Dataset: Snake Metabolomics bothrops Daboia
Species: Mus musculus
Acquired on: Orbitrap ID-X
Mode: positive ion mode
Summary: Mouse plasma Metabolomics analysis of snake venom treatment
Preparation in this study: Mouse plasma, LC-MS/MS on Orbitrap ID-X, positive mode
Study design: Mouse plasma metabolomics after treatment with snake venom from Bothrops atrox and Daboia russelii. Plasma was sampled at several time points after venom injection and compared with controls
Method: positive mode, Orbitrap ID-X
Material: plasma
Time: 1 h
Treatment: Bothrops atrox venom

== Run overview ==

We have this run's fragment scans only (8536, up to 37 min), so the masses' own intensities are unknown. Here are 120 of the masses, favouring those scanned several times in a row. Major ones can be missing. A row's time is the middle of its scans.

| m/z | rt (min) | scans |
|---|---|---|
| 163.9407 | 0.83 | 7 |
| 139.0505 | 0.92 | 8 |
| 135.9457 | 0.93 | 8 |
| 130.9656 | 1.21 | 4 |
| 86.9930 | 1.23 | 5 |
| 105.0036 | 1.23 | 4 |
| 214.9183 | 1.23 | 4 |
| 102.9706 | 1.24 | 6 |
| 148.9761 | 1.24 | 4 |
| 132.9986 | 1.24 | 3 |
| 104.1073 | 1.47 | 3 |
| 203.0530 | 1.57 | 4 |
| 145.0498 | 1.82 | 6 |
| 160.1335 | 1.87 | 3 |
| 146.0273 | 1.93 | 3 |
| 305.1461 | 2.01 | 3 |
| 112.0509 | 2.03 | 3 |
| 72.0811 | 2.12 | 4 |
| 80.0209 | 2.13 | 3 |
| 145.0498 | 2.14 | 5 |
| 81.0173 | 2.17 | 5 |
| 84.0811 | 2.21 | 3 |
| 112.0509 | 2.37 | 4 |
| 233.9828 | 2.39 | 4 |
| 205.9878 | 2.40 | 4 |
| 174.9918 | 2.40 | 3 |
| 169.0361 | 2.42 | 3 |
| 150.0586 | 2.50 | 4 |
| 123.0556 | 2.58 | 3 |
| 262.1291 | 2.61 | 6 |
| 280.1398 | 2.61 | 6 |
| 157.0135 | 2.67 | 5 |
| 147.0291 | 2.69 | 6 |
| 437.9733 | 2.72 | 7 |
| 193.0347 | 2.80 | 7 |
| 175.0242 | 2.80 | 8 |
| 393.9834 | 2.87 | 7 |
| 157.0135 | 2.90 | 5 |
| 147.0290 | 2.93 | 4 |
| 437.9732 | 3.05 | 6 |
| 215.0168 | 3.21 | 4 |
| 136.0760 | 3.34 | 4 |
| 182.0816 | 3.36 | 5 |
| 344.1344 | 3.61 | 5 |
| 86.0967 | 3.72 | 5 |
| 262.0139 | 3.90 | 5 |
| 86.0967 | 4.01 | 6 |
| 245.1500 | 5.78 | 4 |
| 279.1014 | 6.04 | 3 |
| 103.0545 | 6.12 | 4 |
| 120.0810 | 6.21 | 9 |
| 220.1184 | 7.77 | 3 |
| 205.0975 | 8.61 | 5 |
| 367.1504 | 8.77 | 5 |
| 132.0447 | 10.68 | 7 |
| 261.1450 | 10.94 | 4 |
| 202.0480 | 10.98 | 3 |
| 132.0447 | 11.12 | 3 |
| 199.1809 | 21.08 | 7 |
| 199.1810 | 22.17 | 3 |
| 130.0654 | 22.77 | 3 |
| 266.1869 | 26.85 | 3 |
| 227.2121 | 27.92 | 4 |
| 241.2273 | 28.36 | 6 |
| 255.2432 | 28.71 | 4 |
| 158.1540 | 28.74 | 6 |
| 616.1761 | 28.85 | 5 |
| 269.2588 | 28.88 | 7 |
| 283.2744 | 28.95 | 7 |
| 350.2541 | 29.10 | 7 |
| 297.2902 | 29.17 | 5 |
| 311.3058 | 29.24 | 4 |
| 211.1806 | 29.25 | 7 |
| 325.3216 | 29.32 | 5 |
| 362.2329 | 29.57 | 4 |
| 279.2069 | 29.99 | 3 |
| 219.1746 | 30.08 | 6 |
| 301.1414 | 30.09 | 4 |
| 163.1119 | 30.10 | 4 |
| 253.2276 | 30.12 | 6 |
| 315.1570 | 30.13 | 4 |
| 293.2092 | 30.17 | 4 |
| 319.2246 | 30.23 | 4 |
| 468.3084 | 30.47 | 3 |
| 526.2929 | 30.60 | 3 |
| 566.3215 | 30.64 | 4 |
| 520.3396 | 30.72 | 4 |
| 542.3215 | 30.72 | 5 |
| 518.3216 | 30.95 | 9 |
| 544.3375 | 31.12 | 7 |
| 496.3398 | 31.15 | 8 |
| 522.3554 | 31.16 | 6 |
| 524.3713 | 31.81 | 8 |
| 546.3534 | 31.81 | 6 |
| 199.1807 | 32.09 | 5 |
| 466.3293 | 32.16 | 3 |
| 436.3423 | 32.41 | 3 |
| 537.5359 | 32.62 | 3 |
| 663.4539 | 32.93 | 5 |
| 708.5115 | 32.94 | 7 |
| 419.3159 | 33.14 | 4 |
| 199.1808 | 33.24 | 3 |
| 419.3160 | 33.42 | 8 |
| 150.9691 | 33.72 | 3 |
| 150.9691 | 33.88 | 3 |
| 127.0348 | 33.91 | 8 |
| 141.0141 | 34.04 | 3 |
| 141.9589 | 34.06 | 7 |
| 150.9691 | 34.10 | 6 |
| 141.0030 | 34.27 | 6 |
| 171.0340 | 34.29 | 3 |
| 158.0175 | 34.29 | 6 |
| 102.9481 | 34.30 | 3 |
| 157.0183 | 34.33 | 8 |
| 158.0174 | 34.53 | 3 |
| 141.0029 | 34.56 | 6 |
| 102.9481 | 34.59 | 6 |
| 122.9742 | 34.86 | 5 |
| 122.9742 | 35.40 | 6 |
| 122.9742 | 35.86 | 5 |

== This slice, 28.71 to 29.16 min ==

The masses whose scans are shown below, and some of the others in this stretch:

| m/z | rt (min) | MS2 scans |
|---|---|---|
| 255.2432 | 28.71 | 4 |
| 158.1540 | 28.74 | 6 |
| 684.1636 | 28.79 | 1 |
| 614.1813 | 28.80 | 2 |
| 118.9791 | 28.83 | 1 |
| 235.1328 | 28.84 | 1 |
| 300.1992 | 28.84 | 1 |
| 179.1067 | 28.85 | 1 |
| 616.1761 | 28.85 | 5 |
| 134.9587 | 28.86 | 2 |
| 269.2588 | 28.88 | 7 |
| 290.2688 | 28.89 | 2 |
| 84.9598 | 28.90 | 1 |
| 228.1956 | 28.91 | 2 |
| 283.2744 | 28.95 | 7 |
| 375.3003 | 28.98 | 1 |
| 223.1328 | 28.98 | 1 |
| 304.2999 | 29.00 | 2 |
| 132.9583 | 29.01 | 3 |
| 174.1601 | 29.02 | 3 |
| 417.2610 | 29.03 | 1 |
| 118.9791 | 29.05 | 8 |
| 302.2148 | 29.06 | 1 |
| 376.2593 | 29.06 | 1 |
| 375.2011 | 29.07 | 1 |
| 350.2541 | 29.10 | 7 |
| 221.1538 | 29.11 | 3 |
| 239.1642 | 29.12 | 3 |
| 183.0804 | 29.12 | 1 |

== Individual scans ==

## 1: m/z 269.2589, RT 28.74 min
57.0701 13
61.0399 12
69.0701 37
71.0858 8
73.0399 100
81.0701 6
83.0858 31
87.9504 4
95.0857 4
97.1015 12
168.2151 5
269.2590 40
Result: Likely formula C16H32N2O ([M+H]+, ion C16H33N2O+). Estimated probability 0.81.
Peaks:
- m/z 57.0701 C4H9+
- m/z 69.0701 C5H9+
- m/z 71.0858 C5H11+
- m/z 73.0399 C2H5N2O+
- m/z 81.0701 C6H9+
- m/z 83.0858 C6H11+
- m/z 95.0857 C7H11+
- m/z 97.1015 C7H13+
- m/z 269.2590 C16H33N2O+ precursor

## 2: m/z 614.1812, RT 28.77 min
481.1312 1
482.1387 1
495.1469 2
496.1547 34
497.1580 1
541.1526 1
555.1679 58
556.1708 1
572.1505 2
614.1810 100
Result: Ranked ion formulas (unconfirmed): C37H28NO8+, score 0.15.

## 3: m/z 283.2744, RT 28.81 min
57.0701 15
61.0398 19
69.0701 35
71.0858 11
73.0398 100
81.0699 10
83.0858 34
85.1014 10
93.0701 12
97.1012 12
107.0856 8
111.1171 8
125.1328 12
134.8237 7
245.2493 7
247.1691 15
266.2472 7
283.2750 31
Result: Likely formula C17H34N2O ([M+H]+, ion C17H35N2O+). Estimated probability 0.82.
Peaks:
- m/z 57.0701 C4H9+
- m/z 69.0701 C5H9+
- m/z 71.0858 C5H11+
- m/z 73.0398 C2H5N2O+
- m/z 81.0699 C6H9+
- m/z 83.0858 C6H11+
- m/z 85.1014 C6H13+
- m/z 93.0701 C7H9+
- m/z 97.1012 C7H13+
- m/z 107.0856 C8H11+
- m/z 111.1171 C8H15+
- m/z 125.1328 C9H17+
- m/z 266.2472 C17H32NO+ (loss of NH3)
- m/z 283.2750 C17H35N2O+ precursor
Chance of each structure for C17H34N2O [M+H]+:
- [(Z)-hexadec-7-enyl]urea, CCCCCCCCC=CCCCCCCNC(N)=O, p=31%
- not listed, p=69%

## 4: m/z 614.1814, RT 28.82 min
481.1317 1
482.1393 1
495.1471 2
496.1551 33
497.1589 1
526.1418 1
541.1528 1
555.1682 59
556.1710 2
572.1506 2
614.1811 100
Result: Ranked ion formulas (unconfirmed): C37H28NO8+, score 0.12.

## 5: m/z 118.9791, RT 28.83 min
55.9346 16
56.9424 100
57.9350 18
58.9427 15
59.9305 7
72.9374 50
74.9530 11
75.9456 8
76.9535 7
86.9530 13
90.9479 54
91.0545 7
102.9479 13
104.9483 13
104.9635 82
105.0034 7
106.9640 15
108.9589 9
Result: Likely inorganic or metal-containing ion. Estimated probability 0.80.

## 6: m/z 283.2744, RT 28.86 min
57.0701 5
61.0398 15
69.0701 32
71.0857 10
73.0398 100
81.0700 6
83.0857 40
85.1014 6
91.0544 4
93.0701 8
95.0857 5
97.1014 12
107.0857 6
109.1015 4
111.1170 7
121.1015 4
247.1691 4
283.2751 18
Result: Likely formula C17H34N2O ([M+H]+, ion C17H35N2O+). Estimated probability 0.83.
Peaks:
- m/z 57.0701 C4H9+
- m/z 69.0701 C5H9+
- m/z 71.0857 C5H11+
- m/z 73.0398 C2H5N2O+
- m/z 81.0700 C6H9+
- m/z 83.0857 C6H11+
- m/z 85.1014 C6H13+
- m/z 91.0544 C7H7+
- m/z 93.0701 C7H9+
- m/z 95.0857 C7H11+
- m/z 97.1014 C7H13+
- m/z 107.0857 C8H11+
- m/z 111.1170 C8H15+
- m/z 283.2751 C17H35N2O+ precursor
Chance of each structure for C17H34N2O [M+H]+:
- [(Z)-hexadec-7-enyl]urea, CCCCCCCCC=CCCCCCCNC(N)=O, p=31%
- not listed, p=69%

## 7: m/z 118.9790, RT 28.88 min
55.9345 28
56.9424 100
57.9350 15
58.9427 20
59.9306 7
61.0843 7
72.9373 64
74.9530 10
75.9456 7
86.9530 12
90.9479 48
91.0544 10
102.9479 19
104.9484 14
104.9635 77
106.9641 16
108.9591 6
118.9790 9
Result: Likely inorganic or metal-containing ion. Estimated probability 0.80.

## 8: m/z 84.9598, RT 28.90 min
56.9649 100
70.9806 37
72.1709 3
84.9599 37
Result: Likely calcium adduct ion: CaCHO2+. Estimated probability 0.93.

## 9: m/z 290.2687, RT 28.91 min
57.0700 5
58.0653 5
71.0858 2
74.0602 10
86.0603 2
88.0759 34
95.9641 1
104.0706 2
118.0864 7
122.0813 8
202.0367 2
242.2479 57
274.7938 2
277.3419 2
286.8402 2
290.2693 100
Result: Likely formula C16H35NO3 ([M+H]+, ion C16H36NO3+). Estimated probability 0.88. Class: Organonitrogen compounds.
Peaks:
- m/z 57.0700 C4H9+
- m/z 58.0653 C3H8N+
- m/z 74.0602 C3H8NO+
- m/z 88.0759 C4H10NO+
- m/z 118.0864 C5H12NO2+
- m/z 122.0813 C4H12NO3+
- m/z 242.2479 C15H32NO+ (loss of CH4O2)
- m/z 290.2693 C16H36NO3+ precursor
Chance of each structure for C16H35NO3 [M+H]+:
- N,N-bis(2-hydroxyethyl)dodecan-1-amine oxide, CCCCCCCCCCCC[N+]([O-])(CCO)CCO, p=49%
- not listed, p=51%

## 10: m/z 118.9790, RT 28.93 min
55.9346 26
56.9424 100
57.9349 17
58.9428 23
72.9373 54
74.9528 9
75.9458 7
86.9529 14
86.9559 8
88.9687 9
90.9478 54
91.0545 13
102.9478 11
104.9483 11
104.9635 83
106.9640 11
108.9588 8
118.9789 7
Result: Likely inorganic or metal-containing ion. Estimated probability 0.80.

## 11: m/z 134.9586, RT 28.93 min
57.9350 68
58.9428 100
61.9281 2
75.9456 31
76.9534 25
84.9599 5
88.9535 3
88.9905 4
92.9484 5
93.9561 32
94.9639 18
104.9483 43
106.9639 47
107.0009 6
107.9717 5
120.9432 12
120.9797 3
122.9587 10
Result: Likely inorganic or metal-containing ion. Estimated probability 0.80.

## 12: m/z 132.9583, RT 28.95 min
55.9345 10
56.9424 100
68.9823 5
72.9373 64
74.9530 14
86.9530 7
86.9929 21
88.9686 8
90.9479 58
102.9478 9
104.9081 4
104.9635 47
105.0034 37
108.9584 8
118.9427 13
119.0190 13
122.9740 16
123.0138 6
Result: Likely inorganic or metal-containing ion. Estimated probability 0.80.

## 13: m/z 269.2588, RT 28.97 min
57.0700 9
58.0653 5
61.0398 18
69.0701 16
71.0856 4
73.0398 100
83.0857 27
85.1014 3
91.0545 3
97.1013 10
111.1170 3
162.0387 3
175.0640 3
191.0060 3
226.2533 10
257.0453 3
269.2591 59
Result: Likely formula C16H32N2O ([M+H]+, ion C16H33N2O+). Estimated probability 0.82.
Peaks:
- m/z 57.0700 C4H9+
- m/z 58.0653 C3H8N+
- m/z 69.0701 C5H9+
- m/z 71.0856 C5H11+
- m/z 73.0398 C2H5N2O+
- m/z 83.0857 C6H11+
- m/z 97.1013 C7H13+
- m/z 226.2533 C15H32N+ (loss of HNCO)
- m/z 269.2591 C16H33N2O+ precursor

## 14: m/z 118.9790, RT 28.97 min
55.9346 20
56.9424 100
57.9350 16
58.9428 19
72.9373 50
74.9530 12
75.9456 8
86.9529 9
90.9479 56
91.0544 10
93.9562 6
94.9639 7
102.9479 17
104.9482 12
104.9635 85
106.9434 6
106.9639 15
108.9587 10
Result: Likely inorganic or metal-containing ion. Estimated probability 0.80.

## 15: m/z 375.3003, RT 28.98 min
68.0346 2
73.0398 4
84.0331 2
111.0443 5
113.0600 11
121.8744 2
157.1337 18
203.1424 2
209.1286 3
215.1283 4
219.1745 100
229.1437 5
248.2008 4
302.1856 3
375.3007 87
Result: Ranked ion formulas (unconfirmed): C23H39N2O2+, score 0.73. Top candidate: [M+H]+ of C23H38N2O2. Assuming C23H39N2O2+: assigned ions: 248.2008 C16H26NO+, 219.1745 C15H23O+, 157.1337 C8H17N2O+, 113.0600 C6H9O2+, 111.0443 C6H7O2+, 73.0398 C2H5N2O+.

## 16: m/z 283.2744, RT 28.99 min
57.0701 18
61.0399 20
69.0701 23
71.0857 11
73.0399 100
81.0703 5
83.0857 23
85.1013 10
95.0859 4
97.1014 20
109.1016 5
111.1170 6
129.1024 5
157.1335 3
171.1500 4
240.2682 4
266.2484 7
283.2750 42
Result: Likely formula C17H34N2O ([M+H]+, ion C17H35N2O+). Estimated probability 0.84.
Peaks:
- m/z 57.0701 C4H9+
- m/z 69.0701 C5H9+
- m/z 71.0857 C5H11+
- m/z 73.0399 C2H5N2O+
- m/z 81.0703 C6H9+
- m/z 83.0857 C6H11+
- m/z 85.1013 C6H13+
- m/z 95.0859 C7H11+
- m/z 97.1014 C7H13+
- m/z 109.1016 C8H13+
- m/z 111.1170 C8H15+
- m/z 129.1024 C6H13N2O+
- m/z 240.2682 C16H34N+ (loss of HNCO)
- m/z 266.2484 C17H32NO+ (loss of NH3)
- m/z 283.2750 C17H35N2O+ precursor
Chance of each structure for C17H34N2O [M+H]+:
- [(Z)-hexadec-7-enyl]urea, CCCCCCCCC=CCCCCCCNC(N)=O, p=31%
- not listed, p=69%

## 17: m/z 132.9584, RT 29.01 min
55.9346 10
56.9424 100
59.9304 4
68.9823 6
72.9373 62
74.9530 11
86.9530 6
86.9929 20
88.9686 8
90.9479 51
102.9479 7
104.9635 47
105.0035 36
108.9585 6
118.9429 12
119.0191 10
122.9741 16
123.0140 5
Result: Likely inorganic or metal-containing ion. Estimated probability 0.80.

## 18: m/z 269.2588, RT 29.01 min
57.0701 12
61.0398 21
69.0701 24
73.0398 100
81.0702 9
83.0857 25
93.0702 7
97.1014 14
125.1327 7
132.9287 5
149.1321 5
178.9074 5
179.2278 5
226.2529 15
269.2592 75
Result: Likely formula C16H32N2O ([M+H]+, ion C16H33N2O+). Estimated probability 0.80.
Peaks:
- m/z 57.0701 C4H9+
- m/z 69.0701 C5H9+
- m/z 73.0398 C2H5N2O+
- m/z 81.0702 C6H9+
- m/z 83.0857 C6H11+
- m/z 93.0702 C7H9+
- m/z 97.1014 C7H13+
- m/z 125.1327 C9H17+
- m/z 226.2529 C15H32N+ (loss of HNCO)
- m/z 269.2592 C16H33N2O+ precursor

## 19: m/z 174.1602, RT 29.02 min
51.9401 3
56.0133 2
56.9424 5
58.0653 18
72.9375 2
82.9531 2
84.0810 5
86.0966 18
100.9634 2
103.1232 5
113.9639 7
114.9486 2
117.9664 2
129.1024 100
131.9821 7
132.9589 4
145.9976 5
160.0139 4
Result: Composition C8H20N3O+; not identified further. Estimated probability 0.98.
Peaks:
- m/z 58.0653 C3H8N+
- m/z 84.0810 C5H10N+ (loss of C3H10N2O)
- m/z 86.0966 C5H12N+ (loss of C3H8N2O)
- m/z 103.1232 C5H15N2+ (loss of C3H5NO)
- m/z 129.1024 C6H13N2O+ (loss of C2H7N)

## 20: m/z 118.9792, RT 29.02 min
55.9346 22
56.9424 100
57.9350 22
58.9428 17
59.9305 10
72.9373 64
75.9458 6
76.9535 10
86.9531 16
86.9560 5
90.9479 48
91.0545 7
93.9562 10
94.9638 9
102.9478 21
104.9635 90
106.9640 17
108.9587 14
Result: Likely inorganic or metal-containing ion. Estimated probability 0.80.

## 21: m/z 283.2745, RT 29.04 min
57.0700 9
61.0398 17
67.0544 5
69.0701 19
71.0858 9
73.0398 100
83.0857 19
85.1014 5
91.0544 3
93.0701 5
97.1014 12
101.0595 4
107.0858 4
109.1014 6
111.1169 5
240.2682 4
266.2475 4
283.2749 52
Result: Likely formula C17H34N2O ([M+H]+, ion C17H35N2O+). Estimated probability 0.83.
Peaks:
- m/z 57.0700 C4H9+
- m/z 67.0544 C5H7+
- m/z 69.0701 C5H9+
- m/z 71.0858 C5H11+
- m/z 73.0398 C2H5N2O+
- m/z 83.0857 C6H11+
- m/z 85.1014 C6H13+
- m/z 93.0701 C7H9+
- m/z 97.1014 C7H13+
- m/z 109.1014 C8H13+
- m/z 111.1169 C8H15+
- m/z 240.2682 C16H34N+ (loss of HNCO)
- m/z 283.2749 C17H35N2O+ precursor
Chance of each structure for C17H34N2O [M+H]+:
- [(Z)-hexadec-7-enyl]urea, CCCCCCCCC=CCCCCCCNC(N)=O, p=31%
- not listed, p=69%

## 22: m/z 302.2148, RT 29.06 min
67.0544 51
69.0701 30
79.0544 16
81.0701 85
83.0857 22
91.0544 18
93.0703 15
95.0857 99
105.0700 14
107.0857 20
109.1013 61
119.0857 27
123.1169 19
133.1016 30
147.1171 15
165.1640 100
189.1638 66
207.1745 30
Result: Ion formula probably C16H32NO2S+. Estimated probability 0.81.
Peaks:
- m/z 67.0544 C5H7+
- m/z 69.0701 C5H9+
- m/z 79.0544 C6H7+
- m/z 81.0701 C6H9+
- m/z 83.0857 C6H11+
- m/z 91.0544 C7H7+
- m/z 93.0703 C7H9+
- m/z 95.0857 C7H11+
- m/z 105.0700 C8H9+
- m/z 107.0857 C8H11+
- m/z 109.1013 C8H13+
- m/z 119.0857 C9H11+
- m/z 123.1169 C9H15+
- m/z 133.1016 C10H13+
- m/z 147.1171 C11H15+
- m/z 165.1640 C12H21+
- m/z 189.1638 C14H21+
- m/z 207.1745 C14H23O+

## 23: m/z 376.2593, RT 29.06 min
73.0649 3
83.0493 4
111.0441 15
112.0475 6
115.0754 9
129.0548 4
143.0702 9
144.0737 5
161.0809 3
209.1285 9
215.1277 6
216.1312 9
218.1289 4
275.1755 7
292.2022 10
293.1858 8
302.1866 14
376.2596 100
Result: [M+H]+ of C21H33N3O3; best candidate, uncertain: CC(C)(C)C(=O)Nc1cc(NC(=O)C(C)(C)C)cc(NC(=O)C(C)(C)C)c1. Estimated probability 0.65. Class: Benzene and substituted derivatives. A better scan would help confirm this.
Peaks:
- m/z 73.0649 C4H9O+
- m/z 83.0493 C5H7O+
- m/z 111.0441 C6H7O2+
- m/z 115.0754 C6H11O2+
- m/z 129.0548 C6H9O3+
- m/z 143.0702 C7H11O3+
- m/z 209.1285 C11H17N2O2+
- m/z 218.1289 C12H16N3O+
- m/z 275.1755 C16H23N2O2+
- m/z 292.2022 C16H26N3O2+ (loss of C5H8O)
- m/z 293.1858 C16H25N2O3+ (loss of C5H9N)
- m/z 302.1866 C17H24N3O2+ (loss of C4H10O)
- m/z 376.2596 C21H34N3O3+ precursor
Chance of each structure for C21H33N3O3 [M+H]+:
- CC(C)(C)C(=O)Nc1cc(NC(=O)C(C)(C)C)cc(NC(=O)C(C)(C)C)c1, p=65%
- not listed, p=35%

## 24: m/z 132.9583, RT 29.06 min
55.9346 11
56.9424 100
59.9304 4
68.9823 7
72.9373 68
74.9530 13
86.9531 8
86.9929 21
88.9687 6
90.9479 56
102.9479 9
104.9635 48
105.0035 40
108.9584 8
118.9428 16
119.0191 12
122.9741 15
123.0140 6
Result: Likely inorganic or metal-containing ion. Estimated probability 0.80.

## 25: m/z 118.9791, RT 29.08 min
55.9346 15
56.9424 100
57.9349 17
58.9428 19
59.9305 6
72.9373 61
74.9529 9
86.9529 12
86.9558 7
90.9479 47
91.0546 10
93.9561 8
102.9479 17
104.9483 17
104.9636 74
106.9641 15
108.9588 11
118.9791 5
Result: Likely inorganic or metal-containing ion. Estimated probability 0.80.

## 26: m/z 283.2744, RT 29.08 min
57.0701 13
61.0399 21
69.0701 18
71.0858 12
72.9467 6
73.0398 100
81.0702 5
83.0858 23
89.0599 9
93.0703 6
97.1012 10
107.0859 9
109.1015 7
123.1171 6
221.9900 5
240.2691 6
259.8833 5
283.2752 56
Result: Likely formula C17H34N2O ([M+H]+, ion C17H35N2O+). Estimated probability 0.82.
Peaks:
- m/z 57.0701 C4H9+
- m/z 69.0701 C5H9+
- m/z 71.0858 C5H11+
- m/z 73.0398 C2H5N2O+
- m/z 81.0702 C6H9+
- m/z 83.0858 C6H11+
- m/z 93.0703 C7H9+
- m/z 97.1012 C7H13+
- m/z 107.0859 C8H11+
- m/z 109.1015 C8H13+
- m/z 123.1171 C9H15+
- m/z 240.2691 C16H34N+ (loss of HNCO)
- m/z 283.2752 C17H35N2O+ precursor
Chance of each structure for C17H34N2O [M+H]+:
- [(Z)-hexadec-7-enyl]urea, CCCCCCCCC=CCCCCCCNC(N)=O, p=31%
- not listed, p=69%

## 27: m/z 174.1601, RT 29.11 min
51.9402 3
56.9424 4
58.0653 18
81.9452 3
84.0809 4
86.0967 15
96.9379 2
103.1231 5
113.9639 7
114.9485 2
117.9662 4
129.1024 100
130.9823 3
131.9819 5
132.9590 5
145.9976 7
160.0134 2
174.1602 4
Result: Composition C8H20N3O+; not identified further. Estimated probability 0.98.
Peaks:
- m/z 58.0653 C3H8N+
- m/z 84.0809 C5H10N+ (loss of C3H10N2O)
- m/z 86.0967 C5H12N+ (loss of C3H8N2O)
- m/z 103.1231 C5H15N2+ (loss of C3H5NO)
- m/z 129.1024 C6H13N2O+ (loss of C2H7N)
- m/z 174.1602 C8H20N3O+ precursor

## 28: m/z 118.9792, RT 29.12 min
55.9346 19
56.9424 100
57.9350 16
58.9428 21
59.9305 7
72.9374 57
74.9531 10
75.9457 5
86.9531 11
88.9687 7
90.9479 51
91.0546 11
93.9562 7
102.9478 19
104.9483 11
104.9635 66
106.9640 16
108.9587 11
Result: Likely inorganic or metal-containing ion. Estimated probability 0.80.

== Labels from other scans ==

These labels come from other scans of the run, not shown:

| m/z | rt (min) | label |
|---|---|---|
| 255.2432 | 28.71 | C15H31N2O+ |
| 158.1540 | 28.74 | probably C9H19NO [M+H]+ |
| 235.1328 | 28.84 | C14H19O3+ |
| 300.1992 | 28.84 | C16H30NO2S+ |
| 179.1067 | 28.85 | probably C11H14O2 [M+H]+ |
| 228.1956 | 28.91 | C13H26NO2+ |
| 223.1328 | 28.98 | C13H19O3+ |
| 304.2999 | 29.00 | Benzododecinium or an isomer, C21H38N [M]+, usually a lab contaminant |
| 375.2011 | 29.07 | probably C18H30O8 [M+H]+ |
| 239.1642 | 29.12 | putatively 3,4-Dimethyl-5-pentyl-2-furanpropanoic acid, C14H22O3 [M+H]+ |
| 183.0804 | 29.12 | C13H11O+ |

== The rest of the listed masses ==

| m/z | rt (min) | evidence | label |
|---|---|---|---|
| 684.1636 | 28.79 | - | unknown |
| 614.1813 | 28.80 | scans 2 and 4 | unknown |
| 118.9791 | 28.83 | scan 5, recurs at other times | probably an inorganic or metal-containing ion (perhaps background, or a peak's tail) |
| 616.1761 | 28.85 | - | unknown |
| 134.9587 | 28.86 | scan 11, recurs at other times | probably an inorganic or metal-containing ion (perhaps background, or a peak's tail) |
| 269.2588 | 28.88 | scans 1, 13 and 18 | probably C16H32N2O [M+H]+ |
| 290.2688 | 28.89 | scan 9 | probably C16H35NO3 [M+H]+ |
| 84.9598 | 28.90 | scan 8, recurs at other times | probably a calcium adduct ion (perhaps background, or a peak's tail) |
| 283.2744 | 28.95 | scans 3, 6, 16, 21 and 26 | probably C17H34N2O [M+H]+ |
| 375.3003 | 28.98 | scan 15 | unknown |
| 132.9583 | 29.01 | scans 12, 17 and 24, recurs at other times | probably an inorganic or metal-containing ion (perhaps background, or a peak's tail) |
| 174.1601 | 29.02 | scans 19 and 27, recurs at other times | C8H20N3O+ (perhaps background, or a peak's tail) |
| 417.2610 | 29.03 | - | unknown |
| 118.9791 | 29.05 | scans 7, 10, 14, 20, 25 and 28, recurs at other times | probably an inorganic or metal-containing ion (perhaps background, or a peak's tail) |
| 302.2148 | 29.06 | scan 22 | tentatively C16H32NO2S+ |
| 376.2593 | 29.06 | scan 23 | tentatively CC(C)(C)C(=O)Nc1cc(NC(=O)C(C)(C)C)cc(NC(=O)C(C)(C)C)c1, C21H33N3O3 [M+H]+, usually a lab contaminant |
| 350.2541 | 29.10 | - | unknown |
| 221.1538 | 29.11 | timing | probably [M+H-H2O]+ of the molecule that gives 239.1642 (putatively 3,4-Dimethyl-5-pentyl-2-furanpropanoic acid) |

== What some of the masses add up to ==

- At 29.12 min, 2 masses probably come from one molecule, putatively 3,4-Dimethyl-5-pentyl-2-furanpropanoic acid (C14H22O3): 239.1642 [M+H]+ and 221.1538 [M+H-H2O]+.